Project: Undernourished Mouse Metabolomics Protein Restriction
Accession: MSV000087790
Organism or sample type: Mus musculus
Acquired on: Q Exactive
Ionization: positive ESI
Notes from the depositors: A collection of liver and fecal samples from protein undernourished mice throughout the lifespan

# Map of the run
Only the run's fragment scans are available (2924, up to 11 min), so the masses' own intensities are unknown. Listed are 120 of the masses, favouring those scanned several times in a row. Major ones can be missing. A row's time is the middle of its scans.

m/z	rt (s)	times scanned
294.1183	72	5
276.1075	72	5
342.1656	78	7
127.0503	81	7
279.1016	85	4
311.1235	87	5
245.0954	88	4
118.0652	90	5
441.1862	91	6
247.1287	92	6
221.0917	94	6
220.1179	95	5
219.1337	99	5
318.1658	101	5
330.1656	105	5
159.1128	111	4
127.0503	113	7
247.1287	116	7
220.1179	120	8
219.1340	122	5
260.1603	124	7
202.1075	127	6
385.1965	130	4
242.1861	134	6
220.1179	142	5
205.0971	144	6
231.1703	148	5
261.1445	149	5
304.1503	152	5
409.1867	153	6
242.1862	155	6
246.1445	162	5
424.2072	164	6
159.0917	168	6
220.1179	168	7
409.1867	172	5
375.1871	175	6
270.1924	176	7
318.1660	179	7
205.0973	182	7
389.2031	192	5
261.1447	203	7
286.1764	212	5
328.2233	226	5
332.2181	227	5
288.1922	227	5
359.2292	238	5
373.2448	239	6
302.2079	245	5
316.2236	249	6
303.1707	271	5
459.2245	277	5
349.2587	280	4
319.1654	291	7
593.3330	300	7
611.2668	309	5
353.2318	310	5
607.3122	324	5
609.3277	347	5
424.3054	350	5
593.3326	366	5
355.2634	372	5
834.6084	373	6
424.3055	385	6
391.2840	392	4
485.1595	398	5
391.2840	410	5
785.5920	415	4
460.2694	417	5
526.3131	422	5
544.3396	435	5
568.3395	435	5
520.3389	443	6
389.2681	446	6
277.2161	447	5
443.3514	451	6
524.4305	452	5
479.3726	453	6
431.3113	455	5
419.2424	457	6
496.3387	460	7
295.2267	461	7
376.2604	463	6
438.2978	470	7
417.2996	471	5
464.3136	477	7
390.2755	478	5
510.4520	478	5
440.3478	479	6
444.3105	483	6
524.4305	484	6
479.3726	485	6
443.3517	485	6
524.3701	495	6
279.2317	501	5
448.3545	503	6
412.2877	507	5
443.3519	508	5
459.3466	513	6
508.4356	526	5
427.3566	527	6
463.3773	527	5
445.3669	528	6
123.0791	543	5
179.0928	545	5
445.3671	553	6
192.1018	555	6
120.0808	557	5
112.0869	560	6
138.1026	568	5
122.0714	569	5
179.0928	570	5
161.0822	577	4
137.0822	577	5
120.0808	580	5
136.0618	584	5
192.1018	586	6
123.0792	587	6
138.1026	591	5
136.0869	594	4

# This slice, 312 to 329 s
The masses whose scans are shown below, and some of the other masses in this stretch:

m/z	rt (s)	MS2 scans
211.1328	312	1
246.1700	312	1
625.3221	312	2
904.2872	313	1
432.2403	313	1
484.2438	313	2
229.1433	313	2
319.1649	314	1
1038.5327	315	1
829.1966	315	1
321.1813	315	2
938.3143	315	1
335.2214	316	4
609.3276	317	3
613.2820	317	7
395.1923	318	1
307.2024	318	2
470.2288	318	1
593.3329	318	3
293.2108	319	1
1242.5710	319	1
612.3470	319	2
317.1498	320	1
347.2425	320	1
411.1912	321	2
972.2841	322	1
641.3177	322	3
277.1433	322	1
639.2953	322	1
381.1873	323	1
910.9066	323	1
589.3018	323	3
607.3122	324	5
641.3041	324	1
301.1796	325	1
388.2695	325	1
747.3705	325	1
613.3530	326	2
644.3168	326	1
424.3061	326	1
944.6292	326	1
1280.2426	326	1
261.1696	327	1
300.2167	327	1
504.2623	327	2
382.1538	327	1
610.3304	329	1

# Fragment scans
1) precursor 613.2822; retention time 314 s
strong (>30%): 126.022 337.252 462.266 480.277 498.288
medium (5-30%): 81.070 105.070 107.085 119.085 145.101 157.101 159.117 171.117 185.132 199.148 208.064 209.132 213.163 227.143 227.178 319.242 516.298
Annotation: Composition C26H49N2O10S2+; not identified further. Confidence 0.97. Class: Steroids and steroid derivatives.
Annotated peaks: 81.070 C6H9+ | 105.070 C8H9+ | 107.085 C8H11+ | 119.085 C9H11+ | 126.022 C2H8NO3S+ | 145.101 C11H13+ | 157.101 C12H13+ | 159.117 C12H15+ | 171.117 C13H15+ | 185.132 C14H17+ | 199.148 C15H19+ | 208.064 C7H14NO4S+ | 213.163 C16H21+ | 227.143 C16H19O+ | 227.178 C17H23+ | 516.298 C26H46NO7S+ (H3NO3S lost)

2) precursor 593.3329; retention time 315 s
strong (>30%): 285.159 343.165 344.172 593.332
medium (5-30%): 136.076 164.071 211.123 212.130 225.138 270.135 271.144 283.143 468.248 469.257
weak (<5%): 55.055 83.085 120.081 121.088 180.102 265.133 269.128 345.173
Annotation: Ion C33H45N4O6+, likely [M+H]+ of C33H44N4O6; structure open. Confidence 0.74. Class: Tetrapyrroles and derivatives.
Annotated peaks: 136.076 C8H10NO+ | 164.071 C9H10NO2+ | 180.102 C10H14NO2+ | 211.123 C14H15N2+ | 212.130 C14H16N2+• | 225.138 C15H17N2+ | 269.128 C16H17N2O2+ | 271.144 C16H19N2O2+ | 283.143 C17H19N2O2+ | 285.159 C17H21N2O2+ | 343.165 C19H23N2O4+ | 344.172 C19H24N2O4+• | 468.248 C26H34N3O5+ (C7H11NO lost) | 469.257 C28H37O6+ (C5H8N4 lost) | 593.332 C33H45N4O6+ precursor
Structure candidates for C33H44N4O6 [M+H]+, most likely first: 0.17 CCC1=C(C)C(CC2=NC(=Cc3[nH]c(CC4NC(=O)C(C)C4CC)c(C)c3CCC(=O)O)C(CCC(=O)O)=C2C)NC1=O (in silico) | 0.83 not listed

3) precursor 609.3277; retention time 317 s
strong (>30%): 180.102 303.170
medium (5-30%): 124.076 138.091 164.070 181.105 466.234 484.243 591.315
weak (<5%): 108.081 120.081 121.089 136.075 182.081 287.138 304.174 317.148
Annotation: Ion C33H45N4O7+, likely [M+H]+ of C33H44N4O7; structure open. Confidence 0.85. Class: Tetrapyrroles and derivatives.
Annotated peaks: 120.081 C8H10N+ | 124.076 C7H10NO+ | 138.091 C8H12NO+ | 164.070 C9H10NO2+ | 180.102 C10H14NO2+ | 287.138 C16H19N2O3+ | 303.170 C17H23N2O3+ | 466.234 C26H32N3O5+ (C7H13NO2 lost) | 484.243 C26H34N3O6+ (C7H11NO lost) | 591.315 C33H43N4O6+ (H2O lost)

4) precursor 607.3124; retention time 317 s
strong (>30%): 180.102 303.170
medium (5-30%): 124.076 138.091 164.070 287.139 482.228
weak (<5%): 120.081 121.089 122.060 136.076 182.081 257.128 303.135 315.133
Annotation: Ion C33H43N4O7+, likely [M+H]+ of C33H42N4O7; structure open. Confidence 0.81. Class: Tetrapyrroles and derivatives.
Annotated peaks: 120.081 C8H10N+ | 122.060 C7H8NO+ | 124.076 C7H10NO+ | 136.076 C8H10NO+ | 138.091 C8H12NO+ | 164.070 C9H10NO2+ | 180.102 C10H14NO2+ | 182.081 C9H12NO3+ | 257.128 C15H17N2O2+ | 287.139 C16H19N2O3+ | 303.170 C17H23N2O3+ | 482.228 C26H32N3O6+ (C7H11NO lost)

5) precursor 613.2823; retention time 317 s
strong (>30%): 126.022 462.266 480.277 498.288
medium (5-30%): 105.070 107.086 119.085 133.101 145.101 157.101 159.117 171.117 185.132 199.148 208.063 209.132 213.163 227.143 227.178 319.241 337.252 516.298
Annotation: Composition C26H49N2O10S2+; not identified further.

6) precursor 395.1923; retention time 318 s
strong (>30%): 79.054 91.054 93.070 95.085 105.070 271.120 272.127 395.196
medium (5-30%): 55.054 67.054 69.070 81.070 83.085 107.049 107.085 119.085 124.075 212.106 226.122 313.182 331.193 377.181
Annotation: Neutral losses: H2O to 377.181. Small ions: 124.075 C7H10NO+, 119.085 C9H11+, 107.085 C8H11+, 107.049 C7H7O+, 105.070 C8H9+, 95.085 C7H11+, 93.070 C7H9+, 91.054 C7H7+, 83.085 C6H11+, 81.070 C6H9+, 79.054 C6H7+, 69.070 C5H9+, 67.054 C5H7+, 55.054 C4H7+. Formula candidates: C18H27N4O6+, score 0.50. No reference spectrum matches.

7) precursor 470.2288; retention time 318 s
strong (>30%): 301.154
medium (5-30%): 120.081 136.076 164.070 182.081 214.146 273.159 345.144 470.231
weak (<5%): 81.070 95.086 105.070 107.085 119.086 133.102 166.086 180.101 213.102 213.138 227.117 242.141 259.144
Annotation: Small ions: 136.076 C8H10NO+, 120.081 C8H10N+. Formula candidates: C25H32N3O6+, score 0.41. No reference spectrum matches.

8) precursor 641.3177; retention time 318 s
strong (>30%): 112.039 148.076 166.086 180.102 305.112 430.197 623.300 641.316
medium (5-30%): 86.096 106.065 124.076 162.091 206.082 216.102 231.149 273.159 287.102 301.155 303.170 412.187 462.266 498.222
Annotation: Small ions: 124.076 C7H10NO+, 112.039 C5H6NO2+, 106.065 C7H8N+, 86.096 C5H12N+. No formula scored well. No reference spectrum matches.

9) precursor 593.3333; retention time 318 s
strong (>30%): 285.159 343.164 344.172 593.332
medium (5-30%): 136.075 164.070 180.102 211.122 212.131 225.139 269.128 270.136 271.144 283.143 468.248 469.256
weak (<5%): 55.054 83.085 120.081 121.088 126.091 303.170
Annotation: Ion C33H45N4O6+, likely [M+H]+ of C33H44N4O6; structure open. Confidence 0.74. Class: Tetrapyrroles and derivatives.
Annotated peaks: 136.075 C8H10NO+ | 164.070 C9H10NO2+ | 180.102 C10H14NO2+ | 211.122 C14H15N2+ | 225.139 C15H17N2+ | 269.128 C16H17N2O2+ | 271.144 C16H19N2O2+ | 283.143 C17H19N2O2+ | 285.159 C17H21N2O2+ | 343.164 C19H23N2O4+ | 344.172 C19H24N2O4+• | 468.248 C26H34N3O5+ (C7H11NO lost) | 469.256 C26H35N3O5+• | 593.332 C33H45N4O6+ precursor
Structure candidates for C33H44N4O6 [M+H]+, most likely first: 0.17 CCC1=C(C)C(CC2=NC(=Cc3[nH]c(CC4NC(=O)C(C)C4CC)c(C)c3CCC(=O)O)C(CCC(=O)O)=C2C)NC1=O (in silico) | 0.83 not listed

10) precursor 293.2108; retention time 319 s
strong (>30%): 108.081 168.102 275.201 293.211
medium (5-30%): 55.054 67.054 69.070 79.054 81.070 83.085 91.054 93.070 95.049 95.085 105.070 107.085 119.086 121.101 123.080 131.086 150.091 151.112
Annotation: Composition C18H29O3+; not identified further. Confidence 0.97.
Annotated peaks: 55.054 C4H7+ | 67.054 C5H7+ | 69.070 C5H9+ | 79.054 C6H7+ | 81.070 C6H9+ | 83.085 C6H11+ | 91.054 C7H7+ | 93.070 C7H9+ | 95.049 C6H7O+ (C12H22O2 lost) | 95.085 C7H11+ (C11H18O3 lost) | 105.070 C8H9+ (C10H20O3 lost) | 107.085 C8H11+ (C10H18O3 lost) | 119.086 C9H11+ (C9H18O3 lost) | 121.101 C9H13+ (C9H16O3 lost) | 123.080 C8H11O+ (C10H18O2 lost) | 131.086 C10H11+ (C8H18O3 lost) | 151.112 C10H15O+ (C8H14O2 lost) | 275.201 C18H27O2+ (H2O lost) | 293.211 C18H29O3+ precursor

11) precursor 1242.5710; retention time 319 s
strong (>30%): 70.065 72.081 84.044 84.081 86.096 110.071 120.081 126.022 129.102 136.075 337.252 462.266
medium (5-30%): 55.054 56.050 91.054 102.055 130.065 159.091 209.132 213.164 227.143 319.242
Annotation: Small ions: 159.091 C10H11N2+, 136.075 C8H10NO+, 130.065 C9H8N+, 129.102 C6H13N2O+, 120.081 C8H10N+, 110.071 C5H8N3+, 102.055 C4H8NO2+, 91.054 C7H7+, 86.096 C5H12N+, 84.081 C5H10N+, 84.044 C4H6NO+, 72.081 C4H10N+, 70.065 C4H8N+, 56.050 C3H6N+, 55.054 C4H7+. No formula scored well. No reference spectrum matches.

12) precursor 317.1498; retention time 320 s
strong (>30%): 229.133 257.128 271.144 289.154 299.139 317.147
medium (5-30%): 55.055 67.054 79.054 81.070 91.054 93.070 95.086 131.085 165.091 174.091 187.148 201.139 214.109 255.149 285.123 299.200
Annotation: Ion C17H21N2O4+, likely [M+H]+ of C17H20N2O4; structure open. Confidence 0.81.
Annotated peaks: 55.055 C4H7+ | 67.054 C5H7+ | 79.054 C6H7+ | 81.070 C6H9+ | 91.054 C7H7+ | 93.070 C7H9+ | 95.086 C7H11+ | 131.085 C10H11+ (C7H10N2O4 lost) | 165.091 C10H13O2+ (C7H8N2O2 lost) | 174.091 C11H12NO+ (C6H9NO3 lost) | 187.148 C14H19+ (C3H2N2O4 lost) | 201.139 C13H17N2+ (C4H4O4 lost) | 229.133 C14H17N2O+ (C3H4O3 lost) | 255.149 C16H19N2O+ (CH2O3 lost) | 257.128 C15H17N2O2+ (C2H4O2 lost) | 271.144 C16H19N2O2+ (CH2O2 lost) | 285.123 C16H17N2O3+ (CH4O lost) | 289.154 C16H21N2O3+ (CO lost) | 299.139 C17H19N2O3+ (H2O lost) | 317.147 C17H21N2O4+ precursor
Structure candidates for C17H20N2O4 [M+H]+, most likely first: 0.11 CCC1=C(C)C(=O)NC1=Cc1[nH]c(C=O)c(CCC(=O)O)c1C (in silico) | 0.05 CCC1=C(C)C(=Cc2[nH]c(C=O)c(CCC(=O)O)c2C)NC1=O (in silico) | 0.84 not listed

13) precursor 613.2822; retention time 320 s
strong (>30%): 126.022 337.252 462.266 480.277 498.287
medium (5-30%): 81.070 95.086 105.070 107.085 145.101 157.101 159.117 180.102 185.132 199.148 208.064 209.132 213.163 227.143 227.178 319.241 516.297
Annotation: Composition C26H49N2O10S2+; not identified further. Confidence 0.97.
Annotated peaks: 81.070 C6H9+ | 95.086 C7H11+ | 105.070 C8H9+ | 107.085 C8H11+ | 126.022 C2H8NO3S+ | 145.101 C11H13+ | 157.101 C12H13+ | 159.117 C12H15+ | 180.102 C10H14NO2+ | 185.132 C14H17+ | 199.148 C15H19+ | 208.064 C7H14NO4S+ | 213.163 C16H21+ | 227.143 C16H19O+ | 227.178 C17H23+ | 516.297 C26H46NO7S+ (H3NO3S lost)

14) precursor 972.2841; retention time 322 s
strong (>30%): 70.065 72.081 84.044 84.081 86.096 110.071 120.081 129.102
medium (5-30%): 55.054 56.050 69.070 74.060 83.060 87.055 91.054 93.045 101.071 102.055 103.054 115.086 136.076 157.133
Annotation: Small ions: 157.133 C8H17N2O+, 136.076 C8H10NO+, 129.102 C6H13N2O+, 120.081 C8H10N+, 115.086 C5H11N2O+, 110.071 C5H8N3+, 103.054 C8H7+, 102.055 C4H8NO2+, 101.071 C4H9N2O+, 93.045 C5H5N2+, 91.054 C7H7+, 87.055 C3H7N2O+, 86.096 C5H12N+, 84.081 C5H10N+, 84.044 C4H6NO+, 83.060 C4H7N2+, 74.060 C3H8NO+, 72.081 C4H10N+, 70.065 C4H8N+, 69.070 C5H9+, 56.050 C3H6N+, 55.054 C4H7+. No formula scored well. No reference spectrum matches.

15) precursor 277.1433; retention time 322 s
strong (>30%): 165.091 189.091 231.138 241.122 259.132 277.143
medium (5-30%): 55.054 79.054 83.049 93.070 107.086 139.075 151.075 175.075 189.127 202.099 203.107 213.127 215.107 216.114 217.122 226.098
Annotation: Ion C16H21O4+, likely [M+H]+ of C16H20O4; structure open. Confidence 0.83.
Annotated peaks: 55.054 C4H7+ | 79.054 C6H7+ (C10H14O4 lost) | 83.049 C5H7O+ (C11H14O3 lost) | 93.070 C7H9+ (C9H12O4 lost) | 107.086 C8H11+ (C8H10O4 lost) | 139.075 C8H11O2+ (C8H10O2 lost) | 151.075 C9H11O2+ (C7H10O2 lost) | 165.091 C10H13O2+ (C6H8O2 lost) | 175.075 C11H11O2+ (C5H10O2 lost) | 189.091 C12H13O2+ (C4H8O2 lost) | 189.127 C13H17O+ (C3H4O3 lost) | 202.099 C13H14O2+• | 203.107 C13H15O2+ (C3H6O2 lost) | 213.127 C15H17O+ (CH2O2 + H2O lost) | 215.107 C14H15O2+ (C2H6O2 lost) | 216.114 C14H16O2+• | 217.122 C14H17O2+ (C2H4O2 lost) | 226.098 C15H14O2+• | 231.138 C15H19O2+ (CH2O2 lost) | 241.122 C16H17O2+ (2 H2O lost) | 259.132 C16H19O3+ (H2O lost) | 277.143 C16H21O4+ precursor
Structure candidates, most likely first: 0.21 CC1=C(C)C(=O)C(CCC2(C)CCC(=O)O2)=C(C)C1=O as [M+H]+ | 0.16 CC(=CCC1=C(C)C(=O)C(C)=C(C)C1=O)CCC(=O)O as [M+H]+ | 0.07 Tocopheronic acid, CC1=C(C)C(=O)C(CCC(C)(O)CCC(=O)O)=C(C)C1=O as [M+H-H2O]+ | 0.56 not listed

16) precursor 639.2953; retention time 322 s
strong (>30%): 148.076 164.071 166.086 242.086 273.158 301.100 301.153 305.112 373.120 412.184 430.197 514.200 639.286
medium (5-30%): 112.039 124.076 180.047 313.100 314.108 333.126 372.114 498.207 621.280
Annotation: Small ions: 166.086 C9H12NO2+, 124.076 C7H10NO+, 112.039 C5H6NO2+. No formula scored well. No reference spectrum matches.

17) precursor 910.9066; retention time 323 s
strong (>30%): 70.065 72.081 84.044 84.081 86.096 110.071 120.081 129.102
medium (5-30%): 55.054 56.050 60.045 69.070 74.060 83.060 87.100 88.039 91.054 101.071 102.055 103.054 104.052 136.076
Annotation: Small ions: 136.076 C8H10NO+, 129.102 C6H13N2O+, 120.081 C8H10N+, 110.071 C5H8N3+, 103.054 C8H7+, 102.055 C4H8NO2+, 101.071 C4H9N2O+, 91.054 C7H7+, 88.039 C3H6NO2+, 86.096 C5H12N+, 84.081 C5H10N+, 84.044 C4H6NO+, 83.060 C4H7N2+, 74.060 C3H8NO+, 72.081 C4H10N+, 70.065 C4H8N+, 69.070 C5H9+, 60.045 C2H6NO+, 56.050 C3H6N+, 55.054 C4H7+. No formula scored well. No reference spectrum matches.

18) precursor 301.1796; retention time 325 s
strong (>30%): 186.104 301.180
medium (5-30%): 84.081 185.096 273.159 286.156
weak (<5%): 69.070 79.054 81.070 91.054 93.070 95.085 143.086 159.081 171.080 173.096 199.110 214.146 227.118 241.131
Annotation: Composition C19H25O3+; not identified further. Confidence 0.92.
Annotated peaks: 143.086 C11H11+ (C8H14O3 lost) | 185.096 C13H13O+ (C6H12O2 lost) | 186.104 C13H14O+• | 286.156 C18H22O3+• | 301.180 C19H25O3+ precursor

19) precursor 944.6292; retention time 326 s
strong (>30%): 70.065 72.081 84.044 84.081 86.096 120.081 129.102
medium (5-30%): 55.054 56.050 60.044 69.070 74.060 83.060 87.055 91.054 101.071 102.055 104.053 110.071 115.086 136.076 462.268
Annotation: Small ions: 136.076 C8H10NO+, 129.102 C6H13N2O+, 120.081 C8H10N+, 115.086 C5H11N2O+, 110.071 C5H8N3+, 102.055 C4H8NO2+, 101.071 C4H9N2O+, 91.054 C7H7+, 87.055 C3H7N2O+, 86.096 C5H12N+, 84.081 C5H10N+, 84.044 C4H6NO+, 83.060 C4H7N2+, 74.060 C3H8NO+, 72.081 C4H10N+, 70.065 C4H8N+, 69.070 C5H9+, 60.044 C2H6NO+, 56.050 C3H6N+, 55.054 C4H7+. No formula scored well. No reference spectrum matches.

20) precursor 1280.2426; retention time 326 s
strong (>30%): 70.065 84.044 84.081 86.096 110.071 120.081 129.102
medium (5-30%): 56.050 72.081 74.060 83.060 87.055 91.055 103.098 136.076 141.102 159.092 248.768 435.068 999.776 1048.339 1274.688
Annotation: Small ions: 159.092 C10H11N2+, 141.102 C7H13N2O+, 136.076 C8H10NO+, 129.102 C6H13N2O+, 120.081 C8H10N+, 110.071 C5H8N3+, 103.098 C3H11N4+, 91.055 C7H7+, 87.055 C3H7N2O+, 86.096 C5H12N+, 84.081 C5H10N+, 84.044 C4H6NO+, 83.060 C4H7N2+, 74.060 C3H8NO+, 72.081 C4H10N+, 70.065 C4H8N+, 56.050 C3H6N+. No formula scored well. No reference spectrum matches.

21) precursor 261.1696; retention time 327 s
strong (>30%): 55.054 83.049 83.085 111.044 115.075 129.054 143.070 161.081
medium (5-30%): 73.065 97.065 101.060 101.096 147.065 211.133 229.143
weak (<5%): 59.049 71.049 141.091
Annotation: Ion C13H25O5+, likely [M+H]+ of C13H24O5; structure open. Confidence 1.00.
Annotated peaks: 55.054 C4H7+ | 73.065 C4H9O+ (C9H16O4 lost) | 83.049 C5H7O+ (C8H18O4 lost) | 83.085 C6H11+ (C7H14O5 lost) | 97.065 C6H9O+ (C7H16O4 lost) | 101.060 C5H9O2+ (C8H16O3 lost) | 101.096 C6H13O+ (C7H12O4 lost) | 111.044 C6H7O2+ | 115.075 C6H11O2+ (C7H14O3 lost) | 129.054 C6H9O3+ (C7H16O2 lost) | 141.091 C8H13O2+ (C5H12O3 lost) | 143.070 C7H11O3+ (C6H14O2 lost) | 147.065 C6H11O4+ (C7H14O lost) | 161.081 C7H13O4+ (C6H12O lost) | 211.133 C12H19O3+ | 229.143 C12H21O4+ (CH4O lost)
Structure candidates for C13H24O5 [M+H]+, most likely first: 0.45 6-O-(6-hydroxyhexyl) 1-O-methyl hexanedioate, COC(=O)CCCCC(=O)OCCCCCCO | 0.06 O=C(O)CCCCCC(=O)OCCCCCCO (in silico) | 0.49 not listed

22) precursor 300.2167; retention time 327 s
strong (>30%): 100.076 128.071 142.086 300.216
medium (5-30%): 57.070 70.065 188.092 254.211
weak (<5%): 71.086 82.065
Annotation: Ion C16H30NO4+, likely [M+H]+ of C16H29NO4; structure open. Confidence 0.99. Class: Carboxylic acids and derivatives.
Annotated peaks: 57.070 C4H9+ | 70.065 C4H8N+ | 71.086 C5H11+ | 100.076 C5H10NO+ | 128.071 C6H10NO2+ (C10H20O2 lost) | 142.086 C7H12NO2+ (C9H18O2 lost) | 188.092 C8H14NO4+ (C8H16 lost) | 254.211 C15H28NO2+ (CH2O2 lost) | 300.216 C16H30NO4+ precursor
Structure candidates for C16H29NO4 [M+H]+, most likely first: 0.22 4-(2-ethylhexoxy)-4-oxo-2-pyrrolidin-1-ylbutanoic acid, CCCCC(CC)COC(=O)CC(C(=O)O)N1CCCC1 | 0.08 CCCCC(CC)COC(=O)CCN1CCCC1C(=O)O (in silico) | 0.70 not listed

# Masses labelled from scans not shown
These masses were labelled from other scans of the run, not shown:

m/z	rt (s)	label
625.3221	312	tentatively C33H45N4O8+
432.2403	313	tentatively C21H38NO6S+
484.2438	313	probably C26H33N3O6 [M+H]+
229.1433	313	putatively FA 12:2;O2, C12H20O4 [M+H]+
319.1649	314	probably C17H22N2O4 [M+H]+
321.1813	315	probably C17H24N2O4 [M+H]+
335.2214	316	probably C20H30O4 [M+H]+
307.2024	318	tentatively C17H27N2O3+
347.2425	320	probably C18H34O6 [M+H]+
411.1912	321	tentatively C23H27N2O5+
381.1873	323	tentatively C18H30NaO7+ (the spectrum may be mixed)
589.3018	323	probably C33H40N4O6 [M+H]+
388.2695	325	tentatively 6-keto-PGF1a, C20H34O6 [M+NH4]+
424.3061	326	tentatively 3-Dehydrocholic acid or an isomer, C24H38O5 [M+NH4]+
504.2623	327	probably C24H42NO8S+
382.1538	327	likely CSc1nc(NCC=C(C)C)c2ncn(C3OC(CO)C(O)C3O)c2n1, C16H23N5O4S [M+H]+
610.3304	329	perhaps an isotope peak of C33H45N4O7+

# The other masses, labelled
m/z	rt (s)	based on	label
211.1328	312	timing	probably [M+H-H2O]+ of the molecule that gives 229.1433 (putatively FA 12:2;O2)
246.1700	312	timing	probably [M+NH4]+ of the molecule that gives 229.1433 (putatively FA 12:2;O2)
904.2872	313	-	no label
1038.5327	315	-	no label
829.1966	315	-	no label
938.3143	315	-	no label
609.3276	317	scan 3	probably C33H44N4O7 [M+H]+
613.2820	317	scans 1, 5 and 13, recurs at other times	C26H49N2O10S2+ (perhaps background, or a peak's tail)
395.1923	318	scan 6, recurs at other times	no label (perhaps background, or a peak's tail)
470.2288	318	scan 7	no label
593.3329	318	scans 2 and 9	probably C33H44N4O6 [M+H]+
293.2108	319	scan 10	C18H29O3+
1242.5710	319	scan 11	no label
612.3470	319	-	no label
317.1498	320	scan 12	probably C17H20N2O4 [M+H]+
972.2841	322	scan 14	no label
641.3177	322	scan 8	no label
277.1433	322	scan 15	probably C16H20O4 [M+H]+
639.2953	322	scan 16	no label
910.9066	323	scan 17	no label
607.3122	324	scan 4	probably C33H42N4O7 [M+H]+
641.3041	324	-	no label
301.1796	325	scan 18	C19H25O3+
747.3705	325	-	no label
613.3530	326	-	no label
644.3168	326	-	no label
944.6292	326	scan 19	no label
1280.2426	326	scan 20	no label
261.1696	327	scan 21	probably C13H24O5 [M+H]+
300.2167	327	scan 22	probably C16H29NO4 [M+H]+

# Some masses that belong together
- At 313 s, 3 masses probably come from one molecule, putatively FA 12:2;O2 (C12H20O4): 229.1433 [M+H]+, 246.1700 [M+NH4]+ and 211.1328 [M+H-H2O]+.